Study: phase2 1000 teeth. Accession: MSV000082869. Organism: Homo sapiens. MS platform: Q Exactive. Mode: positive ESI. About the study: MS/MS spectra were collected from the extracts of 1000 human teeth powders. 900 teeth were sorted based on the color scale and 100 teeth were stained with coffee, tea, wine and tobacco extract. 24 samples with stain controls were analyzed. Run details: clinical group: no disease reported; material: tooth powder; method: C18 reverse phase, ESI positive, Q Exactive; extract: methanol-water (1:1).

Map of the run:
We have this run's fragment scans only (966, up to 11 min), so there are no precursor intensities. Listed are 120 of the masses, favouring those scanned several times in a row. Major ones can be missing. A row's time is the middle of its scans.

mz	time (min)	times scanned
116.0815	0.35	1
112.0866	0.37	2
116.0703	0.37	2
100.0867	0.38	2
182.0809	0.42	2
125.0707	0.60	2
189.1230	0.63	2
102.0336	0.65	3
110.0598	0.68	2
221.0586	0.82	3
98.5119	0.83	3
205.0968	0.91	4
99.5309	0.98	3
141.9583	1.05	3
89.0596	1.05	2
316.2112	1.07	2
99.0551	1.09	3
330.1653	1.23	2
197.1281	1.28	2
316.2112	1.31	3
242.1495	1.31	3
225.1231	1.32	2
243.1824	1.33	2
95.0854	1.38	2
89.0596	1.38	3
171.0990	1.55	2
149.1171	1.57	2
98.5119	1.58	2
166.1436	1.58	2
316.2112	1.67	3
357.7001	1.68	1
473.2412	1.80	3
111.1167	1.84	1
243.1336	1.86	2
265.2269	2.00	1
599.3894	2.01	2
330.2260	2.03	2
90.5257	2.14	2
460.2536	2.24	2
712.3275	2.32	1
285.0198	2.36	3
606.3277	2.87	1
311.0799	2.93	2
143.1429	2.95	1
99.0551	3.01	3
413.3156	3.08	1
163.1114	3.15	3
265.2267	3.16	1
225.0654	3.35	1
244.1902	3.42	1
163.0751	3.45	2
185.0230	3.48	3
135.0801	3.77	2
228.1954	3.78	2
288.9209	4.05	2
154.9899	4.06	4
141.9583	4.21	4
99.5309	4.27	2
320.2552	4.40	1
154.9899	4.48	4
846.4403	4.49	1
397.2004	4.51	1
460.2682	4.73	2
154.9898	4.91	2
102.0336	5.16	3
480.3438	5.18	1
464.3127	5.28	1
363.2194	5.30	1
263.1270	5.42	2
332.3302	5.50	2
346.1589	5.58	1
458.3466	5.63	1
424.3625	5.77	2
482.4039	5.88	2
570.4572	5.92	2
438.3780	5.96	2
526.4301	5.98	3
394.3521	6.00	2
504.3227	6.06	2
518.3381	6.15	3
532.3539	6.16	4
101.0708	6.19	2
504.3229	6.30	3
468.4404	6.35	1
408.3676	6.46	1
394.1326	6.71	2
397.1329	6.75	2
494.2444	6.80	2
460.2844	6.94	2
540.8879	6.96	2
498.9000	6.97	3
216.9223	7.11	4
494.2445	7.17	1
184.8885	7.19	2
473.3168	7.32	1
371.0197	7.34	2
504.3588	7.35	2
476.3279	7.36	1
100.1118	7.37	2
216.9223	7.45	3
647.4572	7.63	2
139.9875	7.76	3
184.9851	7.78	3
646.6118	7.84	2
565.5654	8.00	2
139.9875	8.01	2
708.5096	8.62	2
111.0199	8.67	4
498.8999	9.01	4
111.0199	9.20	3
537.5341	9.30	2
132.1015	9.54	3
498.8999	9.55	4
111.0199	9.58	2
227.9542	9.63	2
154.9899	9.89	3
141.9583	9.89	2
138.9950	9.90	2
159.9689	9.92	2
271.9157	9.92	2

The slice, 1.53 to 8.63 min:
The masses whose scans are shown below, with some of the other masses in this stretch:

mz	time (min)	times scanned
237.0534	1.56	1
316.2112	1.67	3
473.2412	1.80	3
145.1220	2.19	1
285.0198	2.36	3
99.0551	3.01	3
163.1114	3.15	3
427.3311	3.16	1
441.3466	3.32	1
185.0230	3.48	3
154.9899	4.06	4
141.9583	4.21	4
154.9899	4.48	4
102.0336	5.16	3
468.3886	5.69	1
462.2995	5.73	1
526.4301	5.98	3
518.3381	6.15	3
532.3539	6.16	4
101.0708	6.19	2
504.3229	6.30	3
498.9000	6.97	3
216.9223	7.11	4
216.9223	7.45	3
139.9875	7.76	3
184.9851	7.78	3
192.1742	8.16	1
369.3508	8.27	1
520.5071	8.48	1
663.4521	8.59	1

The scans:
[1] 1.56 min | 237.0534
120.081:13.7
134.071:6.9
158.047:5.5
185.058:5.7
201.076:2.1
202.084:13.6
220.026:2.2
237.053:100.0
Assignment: C10H10ClN4O+; most likely C10H9ClN4O as [M+H]+. No structure assigned. Confidence 0.89.
Peak assignments:
120.081 C8H10N+
134.071 C7H8N3+
201.076 C10H9N4O+ (HCl lost)
202.084 C10H10N4O+•
220.026 C10H7ClN3O+ (NH3 lost)
237.053 C10H10ClN4O+ precursor

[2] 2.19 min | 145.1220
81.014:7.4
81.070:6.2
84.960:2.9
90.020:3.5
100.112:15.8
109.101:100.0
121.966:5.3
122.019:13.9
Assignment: C8H17O2+; most likely C8H16O2 as [M+H]+. No structure assigned. Confidence 0.95. Likely class: Organooxygen compounds.
Peak assignments:
81.070 C6H9+
109.101 C8H13+ (2 H2O lost)

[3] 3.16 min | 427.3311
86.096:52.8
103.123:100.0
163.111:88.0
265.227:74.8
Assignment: C27H43N2O2+; most likely C27H42N2O2 as [M+H]+. No structure assigned. Confidence 0.78. Likely class: Benzene and substituted derivatives.
Peak assignments:
86.096 C5H12N+
103.123 C5H15N2+
163.111 C11H15O+
265.227 C16H29N2O+

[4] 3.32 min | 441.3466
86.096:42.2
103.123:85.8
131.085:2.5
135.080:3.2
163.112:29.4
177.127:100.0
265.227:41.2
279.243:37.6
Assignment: C28H45N2O2+; most likely C28H44N2O2 as [M+H]+. No structure assigned. Confidence 0.95. Likely class: Benzene and substituted derivatives.
Peak assignments:
86.096 C5H12N+
103.123 C5H15N2+
163.112 C11H15O+
177.127 C12H17O+
265.227 C16H29N2O+
279.243 C17H31N2O+

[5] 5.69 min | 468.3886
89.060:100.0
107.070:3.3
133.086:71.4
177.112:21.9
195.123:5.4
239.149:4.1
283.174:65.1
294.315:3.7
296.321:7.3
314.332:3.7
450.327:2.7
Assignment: C24H54NO7+; most likely C24H50O7 as [M+NH4]+. No structure assigned. Confidence 0.90. Likely class: Organooxygen compounds.
Peak assignments:
195.123 C8H19O5+
239.149 C10H23O6+
283.174 C12H27O7+
Structure candidates for C24H50O7 [M+NH4]+, most likely first:
Hexaethylene glycol monododecyl ether, CCCCCCCCCCCCOCCOCCOCCOCCOCCOCCO (15%)
CCCCCCCCCCC(C)OCCOCCOCCOCCOCCOCCO (in silico) (5%)
CCCCCCCC(CCCC)OCCOCCOCCOCCOCCOCCO (4%)
other (76%)

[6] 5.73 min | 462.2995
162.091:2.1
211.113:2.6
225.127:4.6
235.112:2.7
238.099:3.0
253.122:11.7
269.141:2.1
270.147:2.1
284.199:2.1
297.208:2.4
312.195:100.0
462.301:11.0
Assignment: Formula C30H39NO3 ([M+H]+), rings plus double bonds: 12. No structure assigned.
Peak assignments:
225.127 C16H17O+
253.122 C17H17O2+
312.195 C20H26NO2+
462.301 C30H40NO3+ precursor

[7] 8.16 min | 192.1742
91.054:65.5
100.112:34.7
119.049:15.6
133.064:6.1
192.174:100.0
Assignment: Ion formula C13H22N+; adduct and structure open. Confidence 1.00. Likely class: Benzene and substituted derivatives.
Peak assignments:
91.054 C7H7+
100.112 C6H14N+ (C7H8 lost)
192.174 C13H22N+ precursor

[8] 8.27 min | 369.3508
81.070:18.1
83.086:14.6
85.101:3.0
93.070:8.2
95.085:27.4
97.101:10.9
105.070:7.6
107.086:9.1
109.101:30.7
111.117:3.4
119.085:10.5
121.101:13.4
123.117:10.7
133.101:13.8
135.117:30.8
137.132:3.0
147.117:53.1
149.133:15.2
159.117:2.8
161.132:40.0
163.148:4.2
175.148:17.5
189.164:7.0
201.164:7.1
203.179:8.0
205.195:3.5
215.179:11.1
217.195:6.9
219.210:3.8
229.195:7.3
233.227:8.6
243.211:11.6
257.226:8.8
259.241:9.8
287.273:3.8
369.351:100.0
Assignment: Ion formula C27H45+; adduct and structure open. Confidence 1.00. Likely class: Steroids and steroid derivatives.
Peak assignments:
81.070 C6H9+
83.086 C6H11+
85.101 C6H13+
93.070 C7H9+
95.085 C7H11+
97.101 C7H13+
105.070 C8H9+
107.086 C8H11+
109.101 C8H13+
111.117 C8H15+
119.085 C9H11+
121.101 C9H13+
123.117 C9H15+
133.101 C10H13+
135.117 C10H15+
137.132 C10H17+
147.117 C11H15+
149.133 C11H17+
159.117 C12H15+
161.132 C12H17+
163.148 C12H19+
175.148 C13H19+
189.164 C14H21+
201.164 C15H21+
203.179 C15H23+
205.195 C15H25+
215.179 C16H23+
217.195 C16H25+
219.210 C16H27+
229.195 C17H25+
233.227 C17H29+
243.211 C18H27+
257.226 C19H29+
259.241 C19H31+
287.273 C21H35+ (C6H10 lost)
369.351 C27H45+ precursor

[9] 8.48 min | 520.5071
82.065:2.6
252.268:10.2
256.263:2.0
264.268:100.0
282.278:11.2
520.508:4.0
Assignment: The fragments point to ceramide: Cer 18:1;O2/16:0, C34H67NO3, [M+H-H2O]+. Double-bond positions are not determined.
Peak assignments:
252.268 C17H34N+
264.268 C18H34N+
282.278 C18H36NO+
520.508 C34H66NO2+ precursor

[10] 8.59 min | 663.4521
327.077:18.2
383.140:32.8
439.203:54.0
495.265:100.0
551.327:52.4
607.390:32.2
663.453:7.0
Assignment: Putatively Tris(2,4-di-tert-butylphenyl)phosphate (C42H63O4P, [M+H]+): CC(C)(C)c1ccc(OP(=O)(Oc2ccc(C(C)(C)C)cc2C(C)(C)C)Oc2ccc(C(C)(C)C)cc2C(C)(C)C)c(C(C)(C)C)c1. (Organic acids and derivatives > Organic phosphoric acids and derivatives).
Peak assignments:
383.140 C22H24O4P+
439.203 C26H32O4P+
495.265 C30H40O4P+
551.327 C34H48O4P+
607.390 C38H56O4P+ (C4H8 lost)
663.453 C42H64O4P+ precursor

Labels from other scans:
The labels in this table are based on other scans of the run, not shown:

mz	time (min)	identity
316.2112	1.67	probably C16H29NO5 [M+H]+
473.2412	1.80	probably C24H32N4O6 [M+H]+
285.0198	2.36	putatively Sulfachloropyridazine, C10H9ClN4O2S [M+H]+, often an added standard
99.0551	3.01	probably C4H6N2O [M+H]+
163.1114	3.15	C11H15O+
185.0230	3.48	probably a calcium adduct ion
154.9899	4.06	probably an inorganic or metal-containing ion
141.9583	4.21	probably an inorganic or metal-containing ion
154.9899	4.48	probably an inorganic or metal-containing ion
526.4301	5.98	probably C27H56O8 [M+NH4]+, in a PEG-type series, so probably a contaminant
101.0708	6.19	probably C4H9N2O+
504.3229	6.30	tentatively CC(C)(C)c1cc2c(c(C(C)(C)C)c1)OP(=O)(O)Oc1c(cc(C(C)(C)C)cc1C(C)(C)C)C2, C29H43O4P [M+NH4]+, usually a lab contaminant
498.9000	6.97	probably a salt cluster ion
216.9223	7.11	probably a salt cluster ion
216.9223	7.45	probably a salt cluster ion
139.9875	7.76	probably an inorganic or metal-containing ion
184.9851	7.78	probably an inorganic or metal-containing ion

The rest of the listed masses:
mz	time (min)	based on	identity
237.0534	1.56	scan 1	probably C10H9ClN4O [M+H]+
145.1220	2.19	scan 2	probably C8H16O2 [M+H]+
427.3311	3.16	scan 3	probably C27H42N2O2 [M+H]+
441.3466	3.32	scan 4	probably C28H44N2O2 [M+H]+
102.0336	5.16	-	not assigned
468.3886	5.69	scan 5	probably C24H50O7 [M+NH4]+
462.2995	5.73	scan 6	probably C30H39NO3 [M+H]+
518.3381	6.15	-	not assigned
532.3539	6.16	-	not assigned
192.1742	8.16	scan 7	C13H22N+
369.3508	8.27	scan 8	C27H45+
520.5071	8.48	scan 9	Cer 18:1;O2/16:0, C34H67NO3 [M+H-H2O]+
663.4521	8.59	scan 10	putatively Tris(2,4-di-tert-butylphenyl)phosphate, C42H63O4P [M+H]+, usually a lab contaminant